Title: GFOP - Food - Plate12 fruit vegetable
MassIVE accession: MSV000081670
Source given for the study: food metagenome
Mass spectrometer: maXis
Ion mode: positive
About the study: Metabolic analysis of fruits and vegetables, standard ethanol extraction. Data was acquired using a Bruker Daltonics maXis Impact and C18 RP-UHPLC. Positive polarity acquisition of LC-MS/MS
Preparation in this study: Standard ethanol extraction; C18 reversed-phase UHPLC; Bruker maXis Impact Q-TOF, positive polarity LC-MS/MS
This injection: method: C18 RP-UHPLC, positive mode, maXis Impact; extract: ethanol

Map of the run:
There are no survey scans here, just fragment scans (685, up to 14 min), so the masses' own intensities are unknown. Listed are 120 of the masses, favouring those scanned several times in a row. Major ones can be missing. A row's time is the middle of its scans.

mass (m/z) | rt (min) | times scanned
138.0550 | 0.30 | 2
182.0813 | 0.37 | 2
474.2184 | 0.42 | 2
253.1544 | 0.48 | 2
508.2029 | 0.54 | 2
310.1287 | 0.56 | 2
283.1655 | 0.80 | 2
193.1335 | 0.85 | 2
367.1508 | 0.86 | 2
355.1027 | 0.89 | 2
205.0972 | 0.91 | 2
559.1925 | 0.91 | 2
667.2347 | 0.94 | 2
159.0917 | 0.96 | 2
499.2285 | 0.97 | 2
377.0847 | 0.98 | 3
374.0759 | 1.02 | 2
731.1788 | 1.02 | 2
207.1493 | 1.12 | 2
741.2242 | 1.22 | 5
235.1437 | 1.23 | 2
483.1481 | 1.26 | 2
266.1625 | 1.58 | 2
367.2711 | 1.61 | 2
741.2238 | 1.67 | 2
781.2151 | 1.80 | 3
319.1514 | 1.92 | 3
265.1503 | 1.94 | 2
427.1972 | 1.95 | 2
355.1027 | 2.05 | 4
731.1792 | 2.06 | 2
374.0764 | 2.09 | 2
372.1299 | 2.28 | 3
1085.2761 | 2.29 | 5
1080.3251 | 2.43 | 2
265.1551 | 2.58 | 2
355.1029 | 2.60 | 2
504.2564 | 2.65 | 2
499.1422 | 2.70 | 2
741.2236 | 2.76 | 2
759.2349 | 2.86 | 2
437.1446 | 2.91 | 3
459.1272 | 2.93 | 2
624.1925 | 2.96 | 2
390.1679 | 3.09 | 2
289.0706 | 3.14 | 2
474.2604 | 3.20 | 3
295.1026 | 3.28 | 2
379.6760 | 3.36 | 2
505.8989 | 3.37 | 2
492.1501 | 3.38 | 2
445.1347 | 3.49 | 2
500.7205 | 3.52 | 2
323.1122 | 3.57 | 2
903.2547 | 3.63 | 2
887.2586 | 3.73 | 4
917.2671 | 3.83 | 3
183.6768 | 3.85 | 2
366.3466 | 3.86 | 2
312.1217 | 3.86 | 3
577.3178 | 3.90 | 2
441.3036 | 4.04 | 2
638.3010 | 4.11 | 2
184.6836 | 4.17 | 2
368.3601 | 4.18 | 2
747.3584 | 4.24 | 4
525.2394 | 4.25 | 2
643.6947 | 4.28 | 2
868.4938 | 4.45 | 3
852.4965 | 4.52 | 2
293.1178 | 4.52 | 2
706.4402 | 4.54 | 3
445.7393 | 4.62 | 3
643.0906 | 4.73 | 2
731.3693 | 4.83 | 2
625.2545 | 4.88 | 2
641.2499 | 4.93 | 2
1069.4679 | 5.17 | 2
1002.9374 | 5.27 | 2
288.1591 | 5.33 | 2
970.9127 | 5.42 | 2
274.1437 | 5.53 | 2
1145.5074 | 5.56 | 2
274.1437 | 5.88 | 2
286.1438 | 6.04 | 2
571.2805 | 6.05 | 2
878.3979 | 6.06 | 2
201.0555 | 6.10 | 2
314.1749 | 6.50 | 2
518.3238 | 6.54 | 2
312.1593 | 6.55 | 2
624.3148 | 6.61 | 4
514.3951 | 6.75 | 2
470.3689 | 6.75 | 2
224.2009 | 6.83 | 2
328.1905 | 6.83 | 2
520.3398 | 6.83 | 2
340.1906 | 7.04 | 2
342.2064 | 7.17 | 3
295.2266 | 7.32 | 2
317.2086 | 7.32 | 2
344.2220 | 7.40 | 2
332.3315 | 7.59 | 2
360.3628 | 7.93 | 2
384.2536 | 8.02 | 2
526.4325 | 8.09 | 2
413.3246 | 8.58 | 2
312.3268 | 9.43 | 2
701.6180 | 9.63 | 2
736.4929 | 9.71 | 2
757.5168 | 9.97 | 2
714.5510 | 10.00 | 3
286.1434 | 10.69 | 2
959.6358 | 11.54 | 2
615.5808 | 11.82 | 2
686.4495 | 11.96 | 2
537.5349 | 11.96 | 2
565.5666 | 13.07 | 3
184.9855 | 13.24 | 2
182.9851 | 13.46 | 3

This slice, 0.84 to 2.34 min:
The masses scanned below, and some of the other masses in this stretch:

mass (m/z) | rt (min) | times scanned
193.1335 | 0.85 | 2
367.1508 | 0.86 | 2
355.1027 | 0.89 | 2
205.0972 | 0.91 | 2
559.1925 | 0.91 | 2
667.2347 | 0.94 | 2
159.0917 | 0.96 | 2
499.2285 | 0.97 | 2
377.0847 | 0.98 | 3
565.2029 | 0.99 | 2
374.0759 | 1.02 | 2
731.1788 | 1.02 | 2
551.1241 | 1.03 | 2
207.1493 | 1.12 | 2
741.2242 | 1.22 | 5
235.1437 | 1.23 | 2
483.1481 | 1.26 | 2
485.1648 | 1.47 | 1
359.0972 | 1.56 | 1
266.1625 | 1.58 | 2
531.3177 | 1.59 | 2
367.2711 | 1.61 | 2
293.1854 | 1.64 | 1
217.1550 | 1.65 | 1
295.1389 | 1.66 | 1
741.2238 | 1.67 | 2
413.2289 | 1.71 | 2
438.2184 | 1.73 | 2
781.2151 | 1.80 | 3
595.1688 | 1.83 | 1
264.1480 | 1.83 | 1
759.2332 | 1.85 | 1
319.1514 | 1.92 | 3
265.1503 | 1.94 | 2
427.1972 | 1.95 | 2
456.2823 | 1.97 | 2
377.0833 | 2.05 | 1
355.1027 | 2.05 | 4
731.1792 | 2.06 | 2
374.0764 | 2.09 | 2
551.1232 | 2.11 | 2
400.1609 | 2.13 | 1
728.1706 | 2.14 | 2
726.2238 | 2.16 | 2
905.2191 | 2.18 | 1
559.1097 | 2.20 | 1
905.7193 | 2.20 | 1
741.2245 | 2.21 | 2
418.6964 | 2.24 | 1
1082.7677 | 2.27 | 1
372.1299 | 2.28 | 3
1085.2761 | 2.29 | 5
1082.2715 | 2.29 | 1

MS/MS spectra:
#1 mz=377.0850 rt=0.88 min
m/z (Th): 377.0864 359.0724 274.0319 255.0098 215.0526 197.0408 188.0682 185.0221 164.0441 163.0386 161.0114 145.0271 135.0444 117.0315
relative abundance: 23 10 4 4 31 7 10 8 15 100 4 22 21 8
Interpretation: C16H18O9, [M+Na]+: Chlorogenic Acid or an isomer (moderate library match). O=C(C=Cc1ccc(O)c(O)c1)OC1CC(O)(C(=O)O)CC(O)C1O The spectrum does not separate it from Cryptochlorogenic acid (O=C(C=Cc1ccc(O)c(O)c1)OC1C(O)CC(O)(C(=O)O)CC1O). Class: Organic oxygen compounds / Organooxygen compounds.
Peaks:
- 377.0864 = C16H18NaO9+ precursor
- 215.0526 = C7H12NaO6+
- 163.0386 = C9H7O3+
- 135.0444 = C8H7O2+
- 117.0315 = C6H6NaO+

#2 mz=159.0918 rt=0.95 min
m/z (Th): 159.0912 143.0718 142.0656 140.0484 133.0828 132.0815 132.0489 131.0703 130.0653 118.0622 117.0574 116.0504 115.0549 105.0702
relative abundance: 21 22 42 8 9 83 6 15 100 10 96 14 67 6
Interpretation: Ion C10H11N2+, likely [M+H]+ of C10H10N2; structure open. Likely class: Indoles and derivatives.
Peaks:
- 159.0912 = C10H11N2+ precursor
- 142.0656 = C10H8N+ (loss of NH3)
- 132.0815 = C9H10N+ (loss of HCN)
- 130.0653 = C9H8N+ (loss of CH3N)
- 117.0574 = C8H7N+•
- 116.0504 = C8H6N+ (loss of C2H5N)
- 115.0549 = C9H7+ (loss of CH4N2)
- 105.0702 = C8H9+ (loss of C2H2N2)
Possible structures for C10H10N2 [M+H]+ (probability):
- 1,2,3,4-tetrahydropyrrolo[2,3-b]indole, c1ccc2c3c([nH]c2c1)NCC3: 39%
- 3-(aziridin-2-yl)-1H-indole, c1ccc2c(C3CN3)c[nH]c2c1: 10%
- 2-(1H-indol-3-yl)ethanimine, N=CCc1c[nH]c2ccccc12: 6%
- other: 45%

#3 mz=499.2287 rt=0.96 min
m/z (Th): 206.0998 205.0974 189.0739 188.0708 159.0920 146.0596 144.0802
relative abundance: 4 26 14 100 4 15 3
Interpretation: Ranked ion formulas (unconfirmed): C24H39N2O5S2+ 0.10. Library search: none.

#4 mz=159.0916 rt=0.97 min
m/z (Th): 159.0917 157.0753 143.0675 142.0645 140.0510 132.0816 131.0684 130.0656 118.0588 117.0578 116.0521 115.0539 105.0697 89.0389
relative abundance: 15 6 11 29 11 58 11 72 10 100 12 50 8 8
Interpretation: Ion C10H11N2+, likely [M+H]+ of C10H10N2; structure open. Likely class: Indoles and derivatives.
Peaks:
- 159.0917 = C10H11N2+ precursor
- 142.0645 = C10H8N+ (loss of NH3)
- 132.0816 = C9H10N+ (loss of HCN)
- 130.0656 = C9H8N+ (loss of CH3N)
- 117.0578 = C8H7N+•
- 115.0539 = C9H7+ (loss of CH4N2)
- 105.0697 = C8H9+ (loss of C2H2N2)
- 89.0389 = C7H5+ (loss of C3H6N2)
Possible structures for C10H10N2 [M+H]+ (probability):
- 1,2,3,4-tetrahydropyrrolo[2,3-b]indole, c1ccc2c3c([nH]c2c1)NCC3: 39%
- 3-(aziridin-2-yl)-1H-indole, c1ccc2c(C3CN3)c[nH]c2c1: 10%
- 2-(1H-indol-3-yl)ethanimine, N=CCc1c[nH]c2ccccc12: 6%
- other: 45%

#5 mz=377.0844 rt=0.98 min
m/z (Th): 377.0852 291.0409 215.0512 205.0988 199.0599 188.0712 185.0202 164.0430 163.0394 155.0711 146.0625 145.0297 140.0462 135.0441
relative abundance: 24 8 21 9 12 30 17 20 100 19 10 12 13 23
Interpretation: Likely Chlorogenic Acid, O=C(C=Cc1ccc(O)c(O)c1)OC1CC(O)(C(=O)O)CC(O)C1O or a close isomer (C16H18O9, [M+Na]+).
Peaks:
- 377.0852 = C16H18NaO9+ precursor
- 199.0599 = C9H11O5+
- 185.0202 = C9H6NaO3+
- 163.0394 = C9H7O3+
- 155.0711 = C8H11O3+
- 140.0462 = C7H8O3+•
- 135.0441 = C8H7O2+
Possible structures for C16H18O9 [M+Na]+ (probability):
- Chlorogenic Acid, O=C(C=Cc1ccc(O)c(O)c1)OC1CC(O)(C(=O)O)CC(O)C1O: 46%
- 1-Caffeoylquinic acid, O=C(C=Cc1ccc(O)c(O)c1)OC1(C(=O)O)CC(O)C(O)C(O)C1: 8%
- Cryptochlorogenic acid, O=C(C=Cc1ccc(O)c(O)c1)OC1C(O)CC(O)(C(=O)O)CC1O: 7%
- other: 39%

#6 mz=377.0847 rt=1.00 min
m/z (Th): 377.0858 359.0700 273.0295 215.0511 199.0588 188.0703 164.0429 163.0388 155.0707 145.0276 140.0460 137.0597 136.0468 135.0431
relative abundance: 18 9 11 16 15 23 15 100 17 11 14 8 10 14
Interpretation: Ion C16H18NaO9+, likely [M+Na]+ of C16H18O9; structure open. Likely class: Cinnamic acids and derivatives. This ion alone may not settle the call.
Peaks:
- 377.0858 = C16H18NaO9+ precursor
- 163.0388 = C9H7O3+
- 155.0707 = C8H11O3+
- 145.0276 = C9H5O2+
- 140.0460 = C7H8O3+•
- 137.0597 = C8H9O2+

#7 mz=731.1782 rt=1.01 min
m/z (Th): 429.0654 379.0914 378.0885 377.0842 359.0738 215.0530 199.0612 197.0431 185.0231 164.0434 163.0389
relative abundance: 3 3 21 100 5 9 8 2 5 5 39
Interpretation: Appears at about the same time as scan 5, and the two masses fit one molecule, C16H18O9, as [M+Na]+ there and [2M+Na]+ here. The ion is then C32H36NaO18+.
Peaks:
- 377.0842 = C16H18NaO9+
- 359.0738 = C16H16NaO8+
- 215.0530 = C7H12NaO6+
- 163.0389 = C9H7O3+

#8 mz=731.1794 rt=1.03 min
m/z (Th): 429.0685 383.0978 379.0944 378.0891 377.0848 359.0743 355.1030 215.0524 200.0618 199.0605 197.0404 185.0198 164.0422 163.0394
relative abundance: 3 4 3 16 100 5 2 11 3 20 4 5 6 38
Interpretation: Comes out with scan 5, and the two masses fit one molecule, C16H18O9, as [M+Na]+ there and [2M+Na]+ here. So this ion is probably C32H36NaO18+.
Peaks:
- 377.0848 = C16H18NaO9+
- 359.0743 = C16H16NaO8+
- 215.0524 = C7H12NaO6+
- 199.0605 = C9H11O5+
- 163.0394 = C9H7O3+

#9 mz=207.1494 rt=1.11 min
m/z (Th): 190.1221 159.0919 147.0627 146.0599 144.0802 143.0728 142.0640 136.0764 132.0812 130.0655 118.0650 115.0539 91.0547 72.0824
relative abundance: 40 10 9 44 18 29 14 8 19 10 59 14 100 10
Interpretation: Ion C12H19N2O+, likely [M+H]+ of C12H18N2O; structure open. Likely class: Benzene and substituted derivatives.
Peaks:
- 190.1221 = C12H16NO+ (loss of NH3)
- 159.0919 = C10H11N2+
- 144.0802 = C10H10N+
- 143.0728 = C10H9N+•
- 136.0764 = C8H10NO+ (loss of C4H9N)
- 132.0812 = C9H10N+ (loss of C3H9NO)
- 130.0655 = C9H8N+
- 118.0650 = C8H8N+ (loss of C4H11NO)
- 115.0539 = C9H7+
- 91.0547 = C7H7+
Possible structures for C12H18N2O [M+H]+ (probability):
- N-(4-aminobutyl)-2-phenylacetamide, NCCCCNC(=O)Cc1ccccc1 (in silico): 21%
- other: 79%

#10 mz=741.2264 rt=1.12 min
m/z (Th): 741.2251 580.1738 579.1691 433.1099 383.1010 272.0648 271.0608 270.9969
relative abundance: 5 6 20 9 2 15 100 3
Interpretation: Putatively Apigenin 7-rutinoside-4'-glucoside (C33H40O19, [M+H]+): CC1OC(OCC2OC(Oc3cc(O)c4c(=O)cc(-c5ccc(OC6OC(CO)C(O)C(O)C6O)cc5)oc4c3)C(O)C(O)C2O)C(O)C(O)C1O Could also be CC1OC(OC2C(Oc3cc(O)c4c(=O)cc(-c5ccc(O)cc5)oc4c3)OC(COC3OC(CO)C(O)C(O)C3O)C(O)C2O)C(O)C(O)C1O.
Peaks:
- 741.2251 = C33H41O19+ precursor
- 579.1691 = C27H31O14+
- 271.0608 = C15H11O5+

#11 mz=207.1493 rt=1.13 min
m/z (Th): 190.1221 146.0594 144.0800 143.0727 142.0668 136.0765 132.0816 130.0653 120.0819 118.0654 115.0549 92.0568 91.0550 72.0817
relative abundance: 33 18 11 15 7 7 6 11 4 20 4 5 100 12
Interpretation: Ion C12H19N2O+, likely [M+H]+ of C12H18N2O; structure open. Likely class: Benzene and substituted derivatives.
Peaks:
- 190.1221 = C12H16NO+ (loss of NH3)
- 144.0800 = C10H10N+
- 143.0727 = C10H9N+•
- 136.0765 = C8H10NO+ (loss of C4H9N)
- 132.0816 = C9H10N+ (loss of C3H9NO)
- 130.0653 = C9H8N+
- 118.0654 = C8H8N+ (loss of C4H11NO)
- 115.0549 = C9H7+
- 91.0550 = C7H7+
- 72.0817 = C4H10N+
Possible structures for C12H18N2O [M+H]+ (probability):
- N-(4-aminobutyl)-2-phenylacetamide, NCCCCNC(=O)Cc1ccccc1 (in silico): 21%
- other: 79%

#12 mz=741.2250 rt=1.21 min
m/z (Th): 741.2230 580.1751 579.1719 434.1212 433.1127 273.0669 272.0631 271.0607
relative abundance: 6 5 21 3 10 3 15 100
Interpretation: Composition C33H41O19+; not identified further.
Peaks:
- 741.2230 = C33H41O19+ precursor
- 579.1719 = C27H31O14+
- 433.1127 = C21H21O10+
- 271.0607 = C15H11O5+
Possible structures (probability):
- Pelargonidin 3-robinobioside-5-glucoside, CC1OC(OCC2OC(Oc3cc4c(OC5OC(CO)C(O)C(O)C5O)cc(O)cc4[o+]c3-c3ccc(O)cc3)C(O)C(O)C2O)C(O)C(O)C1O as [M]+: 15%
- CC1OC(OC2C(Oc3cc(O)c4c(=O)cc(-c5ccc(OC6OC(CO)C(O)C(O)C6O)cc5)oc4c3)OC(CO)C(O)C2O)C(O)C(O)C1O as [M+H]+: 6%
- CC1OC(OCC2OC(Oc3cc4c(O)cc(OC5OC(CO)C(O)C(O)C5O)cc4[o+]c3-c3ccc(O)cc3)C(O)C(O)C2O)C(O)C(O)C1O as [M]+: 3%
- other: 76%

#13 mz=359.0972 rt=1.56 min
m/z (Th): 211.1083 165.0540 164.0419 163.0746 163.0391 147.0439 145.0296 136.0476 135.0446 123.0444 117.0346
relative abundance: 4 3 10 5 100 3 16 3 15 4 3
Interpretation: Ion C15H19O10+, likely [M+H]+ of C15H18O10; structure open.
Peaks:
- 163.0746 = C10H11O2+
- 163.0391 = C9H7O3+
- 135.0446 = C8H7O2+
Possible structures for C15H18O10 [M+H]+ (probability):
- O=C(C=Cc1ccc(O)c(O)c1)OC(C(=O)O)C(O)C(O)C(O)CO (in silico): 11%
- O=C(C=Cc1ccc(O)c(O)c1)OC(=O)C(O)C(O)C(O)C(O)CO: 9%
- O=C(C=Cc1ccc(O)c(O)c1)OCC(O)C(O)C(O)C(O)C(=O)O (in silico): 6%
- O=C(C=Cc1ccc(O)c(O)c1)OOCC1OC(O)C(O)C(O)C1O: 3%
- other: 71%

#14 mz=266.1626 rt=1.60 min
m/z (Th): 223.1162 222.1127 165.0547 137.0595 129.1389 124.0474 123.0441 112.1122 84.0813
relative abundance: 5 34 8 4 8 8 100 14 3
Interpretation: Low-mass fragments fit 129.1389 C7H17N2+, 112.1122 C7H14N+. Formula: undetermined. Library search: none.

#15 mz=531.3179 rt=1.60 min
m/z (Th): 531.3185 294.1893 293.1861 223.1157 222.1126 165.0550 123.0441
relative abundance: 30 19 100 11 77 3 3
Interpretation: [M+H]+ of C28H42N4O6, probably Kukoamine A, O=C(CCc1ccc(O)c(O)c1)NCCCNCCCCNCCCNC(=O)CCc1ccc(O)c(O)c1. Likely class: Phenols.
Peaks:
- 531.3185 = C28H43N4O6+ precursor
- 293.1861 = C16H25N2O3+ (piece *CCCCNCCCNC(=O)CCc1ccc(O)c(O)c1)
- 222.1126 = C12H16NO3+ (piece *CCCNC(=O)CCc1ccc(O)c(O)c1)
Possible structures for C28H42N4O6 [M+H]+ (probability):
- Kukoamine A, O=C(CCc1ccc(O)c(O)c1)NCCCNCCCCNCCCNC(=O)CCc1ccc(O)c(O)c1: 79%
- Kukoamine B, NCCCN(CCCCNCCCNC(=O)CCc1ccc(O)c(O)c1)C(=O)CCc1ccc(O)c(O)c1: 14%
- other: 7%

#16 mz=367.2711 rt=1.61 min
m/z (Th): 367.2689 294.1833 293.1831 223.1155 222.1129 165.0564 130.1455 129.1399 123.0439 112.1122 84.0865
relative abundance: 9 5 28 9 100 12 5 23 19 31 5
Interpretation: Low-mass fragments fit 123.0439 C7H7O2+, 112.1122 C7H14N+. Formula: undetermined. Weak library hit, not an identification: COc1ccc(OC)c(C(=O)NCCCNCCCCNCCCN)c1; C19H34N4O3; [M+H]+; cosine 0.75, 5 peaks.

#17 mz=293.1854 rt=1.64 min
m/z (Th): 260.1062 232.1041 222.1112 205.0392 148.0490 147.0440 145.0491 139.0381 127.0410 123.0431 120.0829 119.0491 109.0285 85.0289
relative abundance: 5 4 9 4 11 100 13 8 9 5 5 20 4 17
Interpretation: Tentative composition C16H25N2O3+. May be an in-source fragment.
Peaks:
- 147.0440 = C9H7O2+
- 139.0381 = C7H7O3+
- 123.0431 = C7H7O2+
- 119.0491 = C8H7O+
- 85.0289 = C4H5O2+

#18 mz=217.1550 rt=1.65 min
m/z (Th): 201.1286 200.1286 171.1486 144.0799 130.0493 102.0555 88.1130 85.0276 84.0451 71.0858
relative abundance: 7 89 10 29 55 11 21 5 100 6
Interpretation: Ion C10H21N2O3+, likely [M+H]+ of C10H20N2O3; structure open. Likely class: Carboxylic acids and derivatives.
Peaks:
- 200.1286 = C10H18NO3+ (loss of NH3)
- 171.1486 = C9H19N2O+ (loss of CH2O2)
- 130.0493 = C5H8NO3+ (loss of C5H13N)
- 102.0555 = C4H8NO2+
- 88.1130 = C5H14N+
- 85.0276 = C4H5O2+
- 84.0451 = C4H6NO+
- 71.0858 = C5H11+
Possible structures for C10H20N2O3 [M+H]+ (probability):
- 2-amino-5-oxo-5-(pentylamino)pentanoic acid, CCCCCNC(=O)CCC(N)C(=O)O: 17%
- CC(C)CCNC(=O)CCC(N)C(=O)O (in silico): 8%
- 2-amino-5-(2-methylbutylamino)-5-oxopentanoic acid, CCC(C)CNC(=O)CCC(N)C(=O)O (in silico): 5%
- other: 70%

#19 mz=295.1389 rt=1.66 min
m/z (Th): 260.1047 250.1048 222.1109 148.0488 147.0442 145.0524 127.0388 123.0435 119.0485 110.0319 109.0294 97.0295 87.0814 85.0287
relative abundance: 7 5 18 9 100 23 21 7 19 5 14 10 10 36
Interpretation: Low-mass fragments fit 85.0287 C4H5O2+. Formula: undetermined. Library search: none.

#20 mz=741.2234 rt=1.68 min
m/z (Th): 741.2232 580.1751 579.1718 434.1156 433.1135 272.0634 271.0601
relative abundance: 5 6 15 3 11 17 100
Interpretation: Composition C33H41O19+; not identified further. Likely class: Flavonoids.
Peaks:
- 741.2232 = C33H41O19+ precursor
- 579.1718 = C27H31O14+
- 433.1135 = C21H21O10+
- 271.0601 = C15H11O5+
Possible structures (probability):
- Pelargonidin 3-robinobioside-5-glucoside, CC1OC(OCC2OC(Oc3cc4c(OC5OC(CO)C(O)C(O)C5O)cc(O)cc4[o+]c3-c3ccc(O)cc3)C(O)C(O)C2O)C(O)C(O)C1O as [M]+: 15%
- CC1OC(OC2C(Oc3cc(O)c4c(=O)cc(-c5ccc(OC6OC(CO)C(O)C(O)C6O)cc5)oc4c3)OC(CO)C(O)C2O)C(O)C(O)C1O as [M+H]+: 6%
- CC1OC(OCC2OC(Oc3cc4c(O)cc(OC5OC(CO)C(O)C(O)C5O)cc4[o+]c3-c3ccc(O)cc3)C(O)C(O)C2O)C(O)C(O)C1O as [M]+: 3%
- other: 76%

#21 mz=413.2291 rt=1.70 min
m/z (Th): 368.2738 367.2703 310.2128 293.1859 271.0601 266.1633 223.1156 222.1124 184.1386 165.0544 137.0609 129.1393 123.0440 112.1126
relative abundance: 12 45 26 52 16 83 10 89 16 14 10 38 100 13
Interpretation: Low-mass fragments fit 129.1393 C7H17N2+, 123.0440 C7H7O2+, 112.1126 C7H14N+. Ranked ion formulas (unconfirmed): C20H33N2O7+ 0.08. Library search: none.

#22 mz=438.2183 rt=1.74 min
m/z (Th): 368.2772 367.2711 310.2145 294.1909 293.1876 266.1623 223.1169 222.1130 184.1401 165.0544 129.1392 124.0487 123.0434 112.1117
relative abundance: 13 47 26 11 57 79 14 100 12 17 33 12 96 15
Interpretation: Low-mass fragments fit 129.1392 C7H17N2+, 112.1117 C7H14N+. Formula: undetermined. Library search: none.

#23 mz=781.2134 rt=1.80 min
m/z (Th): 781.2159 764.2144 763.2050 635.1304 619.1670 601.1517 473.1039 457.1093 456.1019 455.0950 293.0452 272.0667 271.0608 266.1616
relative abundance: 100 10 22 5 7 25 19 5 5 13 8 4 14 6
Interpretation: Ion C33H42NaO20+, likely [M+Na]+ of C33H42O20; structure open.
Peaks:
- 781.2159 = C33H42NaO20+ precursor
- 764.2144 = C33H41NaO19+•
- 763.2050 = C33H40NaO19+ (loss of H2O)
- 601.1517 = C27H30NaO14+
- 473.1039 = C21H22NaO11+
- 457.1093 = C21H22NaO10+
- 456.1019 = C21H21NaO10+•
- 455.0950 = C21H20NaO10+
- 293.0452 = C17H9O5+
- 271.0608 = C15H11O5+

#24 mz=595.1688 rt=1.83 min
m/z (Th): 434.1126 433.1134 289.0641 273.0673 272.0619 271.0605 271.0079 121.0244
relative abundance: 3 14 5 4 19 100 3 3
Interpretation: Composition C27H31O15+; not identified further.
Peaks:
- 433.1134 = C21H21O10+
- 271.0605 = C15H11O5+
Possible structures for C27H31O15 [M]+ (probability):
- Pelargonidin-3,5-di-beta-D-glucoside, OCC1OC(Oc2cc3c(OC4OC(CO)C(O)C(O)C4O)cc(O)cc3[o+]c2-c2ccc(O)cc2)C(O)C(O)C1O: 10%
- other: 90%

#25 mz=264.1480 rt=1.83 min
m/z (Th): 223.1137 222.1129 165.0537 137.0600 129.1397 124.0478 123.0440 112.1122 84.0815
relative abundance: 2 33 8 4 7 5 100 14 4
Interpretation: Low-mass fragments fit 112.1122 C7H14N+. Formula: undetermined. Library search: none.

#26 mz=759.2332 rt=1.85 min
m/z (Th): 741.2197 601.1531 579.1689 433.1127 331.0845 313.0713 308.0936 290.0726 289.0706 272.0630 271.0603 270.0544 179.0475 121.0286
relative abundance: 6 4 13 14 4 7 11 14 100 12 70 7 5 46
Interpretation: Comes out with scan 23, and the two masses fit one molecule, C33H42O20, as [M+Na]+ there and [M+H]+ here. The ion is then C33H43O20+.
Peaks:
- 579.1689 = C27H31O14+
- 433.1127 = C21H21O10+
- 313.0713 = C17H13O6+
- 289.0706 = C15H13O6+
- 271.0603 = C15H11O5+
- 121.0286 = C7H5O2+

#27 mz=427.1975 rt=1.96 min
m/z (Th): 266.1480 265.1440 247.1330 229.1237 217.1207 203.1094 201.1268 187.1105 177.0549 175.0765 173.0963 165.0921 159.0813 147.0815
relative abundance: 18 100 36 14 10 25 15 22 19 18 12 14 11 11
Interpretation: Ion C21H31O9+, likely [M+H]+ of C21H30O9; structure open. A better scan would help confirm this.
Peaks:
- 265.1440 = C15H21O4+
- 247.1330 = C15H19O3+
- 201.1268 = C14H17O+
- 177.0549 = C10H9O3+
- 173.0963 = C12H13O+
- 159.0813 = C11H11O+

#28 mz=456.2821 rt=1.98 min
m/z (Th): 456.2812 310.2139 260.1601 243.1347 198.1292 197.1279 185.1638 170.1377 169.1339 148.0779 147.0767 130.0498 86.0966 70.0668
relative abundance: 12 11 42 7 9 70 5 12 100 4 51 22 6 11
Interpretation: Ion C21H38N5O6+, likely [M+H]+ of C21H37N5O6; structure open. Likely class: Polypeptides.
Peaks:
- 456.2812 = C21H38N5O6+ precursor
- 260.1601 = C11H22N3O4+
- 243.1347 = C11H19N2O4+
- 197.1279 = C10H17N2O2+
- 169.1339 = C9H17N2O+
- 147.0767 = C5H11N2O3+
- 130.0498 = C5H8NO3+
- 86.0966 = C5H12N+
Possible structures for C21H37N5O6 [M+H]+ (probability):
- CC(C)CC(NC(=O)C(NC(=O)C1CCCN1)C(C)C)C(=O)NC(CCC(N)=O)C(=O)O (in silico): 14%
- CCC(C)C(NC(=O)C(NC(=O)C1CCCN1)C(C)C)C(=O)NC(CCC(N)=O)C(=O)O (in silico): 7%
- other: 79%

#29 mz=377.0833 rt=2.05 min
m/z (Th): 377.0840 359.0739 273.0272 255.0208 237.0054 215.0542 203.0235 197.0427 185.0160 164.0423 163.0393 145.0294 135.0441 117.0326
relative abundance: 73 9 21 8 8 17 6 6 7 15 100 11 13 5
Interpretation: Chlorogenic Acid, O=C(C=Cc1ccc(O)c(O)c1)OC1CC(O)(C(=O)O)CC(O)C1O or a close isomer (C16H18O9, [M+Na]+).
Peaks:
- 377.0840 = C16H18NaO9+ precursor
- 359.0739 = C16H16NaO8+ (loss of H2O)
- 215.0542 = C9H11O6+
- 197.0427 = C7H10NaO5+
- 163.0393 = C9H7O3+
- 145.0294 = C9H5O2+
- 135.0441 = C8H7O2+
- 117.0326 = C8H5O+
Possible structures for C16H18O9 [M+Na]+ (probability):
- Chlorogenic Acid, O=C(C=Cc1ccc(O)c(O)c1)OC1CC(O)(C(=O)O)CC(O)C1O: 40%
- Cryptochlorogenic acid, O=C(C=Cc1ccc(O)c(O)c1)OC1C(O)CC(O)(C(=O)O)CC1O: 13%
- 1-Caffeoylquinic acid, O=C(C=Cc1ccc(O)c(O)c1)OC1(C(=O)O)CC(O)C(O)C(O)C1: 5%
- other: 42%

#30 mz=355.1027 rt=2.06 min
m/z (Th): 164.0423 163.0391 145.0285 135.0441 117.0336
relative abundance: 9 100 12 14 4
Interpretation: Elutes with scan 29, and the two masses fit one molecule, C16H18O9, as [M+Na]+ there and [M+H]+ here. [M+H]+, C16H18O9, O=C(C=Cc1ccc(O)c(O)c1)OC1CC(O)(C(=O)O)CC(O)C1O, Chlorogenic Acid [level 2] Alternative with the same formula: Cryptochlorogenic acid (O=C(C=Cc1ccc(O)c(O)c1)OC1C(O)CC(O)(C(=O)O)CC1O).
Peaks:
- 163.0391 = C9H7O3+
- 145.0285 = C9H5O2+
- 135.0441 = C8H7O2+
- 117.0336 = C8H5O+

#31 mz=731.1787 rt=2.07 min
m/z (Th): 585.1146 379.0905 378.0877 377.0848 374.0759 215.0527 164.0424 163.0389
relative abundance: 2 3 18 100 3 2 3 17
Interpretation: Elutes with scan 29, and the two masses fit one molecule, C16H18O9, as [M+Na]+ there and [2M+Na]+ here. That would make the ion C32H36NaO18+.
Peaks:
- 377.0848 = C16H18NaO9+
- 163.0389 = C9H7O3+

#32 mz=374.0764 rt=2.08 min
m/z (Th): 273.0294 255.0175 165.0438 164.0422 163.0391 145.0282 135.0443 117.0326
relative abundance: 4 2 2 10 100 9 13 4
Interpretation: Formula: undetermined. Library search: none.

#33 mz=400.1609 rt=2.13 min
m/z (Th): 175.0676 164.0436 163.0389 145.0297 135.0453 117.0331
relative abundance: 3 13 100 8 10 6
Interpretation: Ion C18H26NO9+, likely [M+NH4]+ of C18H22O9; structure open.
Peaks:
- 163.0389 = C9H7O3+
- 117.0331 = C8H5O+
Possible structures for C18H22O9 [M+NH4]+ (probability):
- Ethyl chlorogenate, CCOC(=O)C1(O)CC(O)C(O)C(OC(=O)C=Cc2ccc(O)c(O)c2)C1: 11%
- CC1(C)OCC(C(CC(O)C(=O)O)OC(=O)C=Cc2ccc(O)c(O)c2)O1: 4%
- Ethyl 4-O-caffeoylquinate, CCOC(=O)C1(O)CC(O)C(OC(=O)C=Cc2ccc(O)c(O)c2)C(O)C1: 4%
- other: 81%

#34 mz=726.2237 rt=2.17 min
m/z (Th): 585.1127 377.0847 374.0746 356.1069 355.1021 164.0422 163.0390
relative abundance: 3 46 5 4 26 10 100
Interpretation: [2M+NH4]+ of C16H18O9, probably Chlorogenic Acid, O=C(C=Cc1ccc(O)c(O)c1)OC1CC(O)(C(=O)O)CC(O)C1O. This ion alone may not settle the call.
Peaks:
- 355.1021 = C16H19O9+
- 163.0390 = C9H7O3+ caffeoyl acylium

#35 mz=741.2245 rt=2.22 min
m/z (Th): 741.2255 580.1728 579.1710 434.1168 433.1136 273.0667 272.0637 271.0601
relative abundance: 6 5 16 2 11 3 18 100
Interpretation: Composition C33H41O19+; not identified further. Likely class: Flavonoids.
Peaks:
- 741.2255 = C33H41O19+ precursor
- 579.1710 = C27H31O14+
- 433.1136 = C21H21O10+
- 271.0601 = C15H11O5+
Possible structures (probability):
- Pelargonidin 3-robinobioside-5-glucoside, CC1OC(OCC2OC(Oc3cc4c(OC5OC(CO)C(O)C(O)C5O)cc(O)cc4[o+]c3-c3ccc(O)cc3)C(O)C(O)C2O)C(O)C(O)C1O as [M]+: 15%
- CC1OC(OC2C(Oc3cc(O)c4c(=O)cc(-c5ccc(OC6OC(CO)C(O)C(O)C6O)cc5)oc4c3)OC(CO)C(O)C2O)C(O)C(O)C1O as [M+H]+: 6%
- CC1OC(OCC2OC(Oc3cc4c(O)cc(OC5OC(CO)C(O)C(O)C5O)cc4[o+]c3-c3ccc(O)cc3)C(O)C(O)C2O)C(O)C(O)C1O as [M]+: 3%
- other: 76%

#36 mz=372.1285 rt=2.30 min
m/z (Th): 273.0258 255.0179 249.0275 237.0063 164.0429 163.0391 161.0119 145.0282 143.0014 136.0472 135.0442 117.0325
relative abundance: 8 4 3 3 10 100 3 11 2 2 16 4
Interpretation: Ion C16H22NO9+, likely [M+NH4]+ of C16H18O9; structure open. Likely class: Cinnamic acids and derivatives.
Peaks:
- 163.0391 = C9H7O3+
- 145.0282 = C9H5O2+
- 135.0442 = C8H7O2+
- 117.0325 = C8H5O+

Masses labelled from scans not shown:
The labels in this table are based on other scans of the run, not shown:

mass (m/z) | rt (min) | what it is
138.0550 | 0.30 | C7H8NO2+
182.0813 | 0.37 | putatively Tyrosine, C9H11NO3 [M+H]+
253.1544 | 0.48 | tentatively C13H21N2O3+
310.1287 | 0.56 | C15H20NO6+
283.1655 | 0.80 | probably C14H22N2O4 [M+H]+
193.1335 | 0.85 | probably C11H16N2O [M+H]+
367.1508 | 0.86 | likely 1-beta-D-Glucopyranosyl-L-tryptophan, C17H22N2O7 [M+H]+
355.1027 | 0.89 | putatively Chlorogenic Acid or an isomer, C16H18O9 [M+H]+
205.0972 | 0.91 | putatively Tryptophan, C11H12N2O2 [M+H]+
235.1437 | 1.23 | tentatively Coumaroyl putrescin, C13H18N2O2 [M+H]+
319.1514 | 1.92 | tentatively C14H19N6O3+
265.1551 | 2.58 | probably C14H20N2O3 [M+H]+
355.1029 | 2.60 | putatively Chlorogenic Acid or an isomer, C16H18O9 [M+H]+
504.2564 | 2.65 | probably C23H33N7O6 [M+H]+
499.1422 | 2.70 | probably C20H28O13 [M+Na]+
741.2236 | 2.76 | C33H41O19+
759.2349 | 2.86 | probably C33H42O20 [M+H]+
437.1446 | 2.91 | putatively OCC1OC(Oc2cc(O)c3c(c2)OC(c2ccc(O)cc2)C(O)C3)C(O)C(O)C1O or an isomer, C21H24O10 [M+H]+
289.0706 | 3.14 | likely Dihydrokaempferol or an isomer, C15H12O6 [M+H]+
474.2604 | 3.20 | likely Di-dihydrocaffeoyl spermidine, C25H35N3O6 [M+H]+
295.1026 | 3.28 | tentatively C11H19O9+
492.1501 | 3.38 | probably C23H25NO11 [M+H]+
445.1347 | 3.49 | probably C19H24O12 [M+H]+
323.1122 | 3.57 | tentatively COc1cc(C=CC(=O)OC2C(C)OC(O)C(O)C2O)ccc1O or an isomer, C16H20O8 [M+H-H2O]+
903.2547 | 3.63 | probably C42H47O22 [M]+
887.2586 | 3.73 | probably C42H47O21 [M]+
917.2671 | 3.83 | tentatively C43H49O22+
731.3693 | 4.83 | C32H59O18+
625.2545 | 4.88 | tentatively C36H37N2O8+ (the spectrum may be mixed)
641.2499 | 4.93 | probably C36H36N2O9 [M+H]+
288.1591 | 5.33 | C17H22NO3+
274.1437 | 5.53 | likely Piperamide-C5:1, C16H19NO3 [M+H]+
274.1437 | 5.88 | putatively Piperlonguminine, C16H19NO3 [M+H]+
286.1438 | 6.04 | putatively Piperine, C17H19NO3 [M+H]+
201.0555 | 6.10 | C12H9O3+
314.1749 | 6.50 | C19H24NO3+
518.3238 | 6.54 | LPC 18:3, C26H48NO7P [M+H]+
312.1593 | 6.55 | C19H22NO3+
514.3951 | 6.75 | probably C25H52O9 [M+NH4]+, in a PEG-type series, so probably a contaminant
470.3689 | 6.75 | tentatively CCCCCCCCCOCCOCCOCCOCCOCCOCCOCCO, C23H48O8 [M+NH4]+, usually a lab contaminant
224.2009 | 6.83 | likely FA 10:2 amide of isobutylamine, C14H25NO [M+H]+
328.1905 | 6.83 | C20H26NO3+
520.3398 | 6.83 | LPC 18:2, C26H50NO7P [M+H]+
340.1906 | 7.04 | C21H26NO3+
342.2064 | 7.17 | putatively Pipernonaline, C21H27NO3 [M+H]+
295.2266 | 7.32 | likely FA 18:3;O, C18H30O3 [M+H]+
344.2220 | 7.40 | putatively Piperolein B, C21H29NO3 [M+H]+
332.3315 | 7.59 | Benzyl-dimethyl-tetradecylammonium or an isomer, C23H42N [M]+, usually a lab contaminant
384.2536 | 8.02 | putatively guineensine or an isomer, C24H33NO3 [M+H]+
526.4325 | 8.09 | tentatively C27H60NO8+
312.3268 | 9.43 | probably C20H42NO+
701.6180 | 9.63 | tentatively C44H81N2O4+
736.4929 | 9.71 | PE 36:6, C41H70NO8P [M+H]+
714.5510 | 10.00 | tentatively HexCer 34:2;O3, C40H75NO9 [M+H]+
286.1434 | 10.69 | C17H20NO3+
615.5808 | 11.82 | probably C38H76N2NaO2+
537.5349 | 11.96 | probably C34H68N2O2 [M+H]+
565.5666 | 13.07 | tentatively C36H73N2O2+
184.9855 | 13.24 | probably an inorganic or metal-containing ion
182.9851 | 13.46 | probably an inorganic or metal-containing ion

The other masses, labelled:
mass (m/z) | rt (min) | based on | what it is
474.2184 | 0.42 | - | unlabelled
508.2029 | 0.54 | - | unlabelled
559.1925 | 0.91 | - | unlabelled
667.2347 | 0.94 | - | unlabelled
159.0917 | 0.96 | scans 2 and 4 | probably C10H10N2 [M+H]+
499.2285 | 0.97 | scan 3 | unlabelled
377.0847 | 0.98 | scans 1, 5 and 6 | likely Chlorogenic Acid or an isomer, C16H18O9 [M+Na]+
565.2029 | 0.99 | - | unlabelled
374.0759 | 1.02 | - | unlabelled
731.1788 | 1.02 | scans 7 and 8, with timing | probably [2M+Na]+ of the molecule that gives 377.0847 (likely Chlorogenic Acid or an isomer)
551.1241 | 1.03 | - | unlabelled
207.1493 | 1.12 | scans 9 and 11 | probably C12H18N2O [M+H]+
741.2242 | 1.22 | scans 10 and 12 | putatively Apigenin 7-rutinoside-4'-glucoside or an isomer, C33H40O19 [M+H]+
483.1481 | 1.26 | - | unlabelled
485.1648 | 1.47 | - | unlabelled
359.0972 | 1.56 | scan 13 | probably C15H18O10 [M+H]+
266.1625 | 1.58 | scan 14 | unlabelled
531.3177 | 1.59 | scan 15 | likely Kukoamine A, C28H42N4O6 [M+H]+
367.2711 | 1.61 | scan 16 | unlabelled
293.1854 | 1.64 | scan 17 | tentatively C16H25N2O3+
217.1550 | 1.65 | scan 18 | probably C10H20N2O3 [M+H]+
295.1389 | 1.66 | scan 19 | unlabelled
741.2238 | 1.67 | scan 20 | C33H41O19+
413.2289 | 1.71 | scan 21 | unlabelled
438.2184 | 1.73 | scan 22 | unlabelled
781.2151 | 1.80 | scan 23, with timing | probably [M+Na]+ of the molecule that gives 759.2332 (C33H42O20)
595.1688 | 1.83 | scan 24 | C27H31O15+
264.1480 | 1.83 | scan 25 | unlabelled
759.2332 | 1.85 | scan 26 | probably C33H42O20 [M+H]+
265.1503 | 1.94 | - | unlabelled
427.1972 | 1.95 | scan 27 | probably C21H30O9 [M+H]+
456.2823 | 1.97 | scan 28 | probably C21H37N5O6 [M+H]+
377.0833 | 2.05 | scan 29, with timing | probably [M+Na]+ of the molecule that gives 355.1027 (putatively Chlorogenic Acid or an isomer)
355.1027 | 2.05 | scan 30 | putatively Chlorogenic Acid or an isomer, C16H18O9 [M+H]+
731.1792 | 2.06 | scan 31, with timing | probably [2M+Na]+ of the molecule that gives 355.1027 (putatively Chlorogenic Acid or an isomer)
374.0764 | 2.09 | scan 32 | unlabelled
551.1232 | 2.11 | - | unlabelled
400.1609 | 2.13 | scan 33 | probably C18H22O9 [M+NH4]+
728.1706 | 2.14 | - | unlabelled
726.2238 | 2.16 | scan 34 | likely Chlorogenic Acid, C16H18O9 [2M+NH4]+
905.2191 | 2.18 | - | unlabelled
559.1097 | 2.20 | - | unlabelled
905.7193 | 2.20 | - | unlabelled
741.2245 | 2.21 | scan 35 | C33H41O19+
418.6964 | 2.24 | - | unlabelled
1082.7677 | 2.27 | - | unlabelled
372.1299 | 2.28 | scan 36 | probably C16H18O9 [M+NH4]+
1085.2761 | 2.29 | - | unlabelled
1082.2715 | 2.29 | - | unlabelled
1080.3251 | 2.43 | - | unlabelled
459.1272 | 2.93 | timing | probably [M+Na]+ of the molecule that gives 437.1446 (C21H24O10)
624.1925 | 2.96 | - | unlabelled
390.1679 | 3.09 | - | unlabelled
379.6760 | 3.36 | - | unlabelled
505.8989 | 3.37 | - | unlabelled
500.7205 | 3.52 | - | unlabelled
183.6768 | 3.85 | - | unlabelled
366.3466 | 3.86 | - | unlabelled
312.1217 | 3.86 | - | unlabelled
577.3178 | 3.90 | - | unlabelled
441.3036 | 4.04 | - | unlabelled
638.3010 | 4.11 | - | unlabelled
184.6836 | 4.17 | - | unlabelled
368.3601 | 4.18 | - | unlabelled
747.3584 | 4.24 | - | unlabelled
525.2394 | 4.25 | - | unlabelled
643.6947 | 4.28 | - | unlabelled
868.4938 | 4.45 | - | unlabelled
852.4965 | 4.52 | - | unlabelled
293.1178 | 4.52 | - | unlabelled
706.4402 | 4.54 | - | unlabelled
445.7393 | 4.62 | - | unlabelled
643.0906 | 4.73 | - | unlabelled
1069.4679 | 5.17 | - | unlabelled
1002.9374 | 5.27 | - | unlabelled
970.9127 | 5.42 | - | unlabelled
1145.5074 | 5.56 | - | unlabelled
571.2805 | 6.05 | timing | probably [2M+H]+ of the molecule that gives 286.1438 (putatively Piperine)
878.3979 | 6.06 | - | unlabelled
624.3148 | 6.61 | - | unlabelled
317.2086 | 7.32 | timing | probably [M+Na]+ of the molecule that gives 295.2266 (likely FA 18:3;O)
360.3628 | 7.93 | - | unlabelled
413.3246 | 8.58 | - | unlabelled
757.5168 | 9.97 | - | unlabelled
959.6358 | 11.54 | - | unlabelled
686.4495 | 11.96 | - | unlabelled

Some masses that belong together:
- At 0.98 min, 2 masses probably come from one molecule, likely Chlorogenic Acid or an isomer (C16H18O9): 377.0847 [M+Na]+ and 731.1788 [2M+Na]+.
- At 1.85 min, 2 masses probably come from one molecule, C33H42O20: 759.2332 [M+H]+ and 781.2151 [M+Na]+.
- At 2.05 min, 3 masses probably come from one molecule, putatively Chlorogenic Acid or an isomer (C16H18O9): 355.1027 [M+H]+, 377.0833 [M+Na]+ and 731.1792 [2M+Na]+.
- At 2.91 min, 2 masses probably come from one molecule, putatively OCC1OC(Oc2cc(O)c3c(c2)OC(c2ccc(O)cc2)C(O)C3)C(O)C(O)C1O or an isomer (C21H24O10): 437.1446 [M+H]+ and 459.1272 [M+Na]+.
- At 6.04 min, 2 masses probably come from one molecule, putatively Piperine (C17H19NO3): 286.1438 [M+H]+ and 571.2805 [2M+H]+.
- At 7.32 min, 2 masses probably come from one molecule, likely FA 18:3;O (C18H30O3): 295.2266 [M+H]+ and 317.2086 [M+Na]+.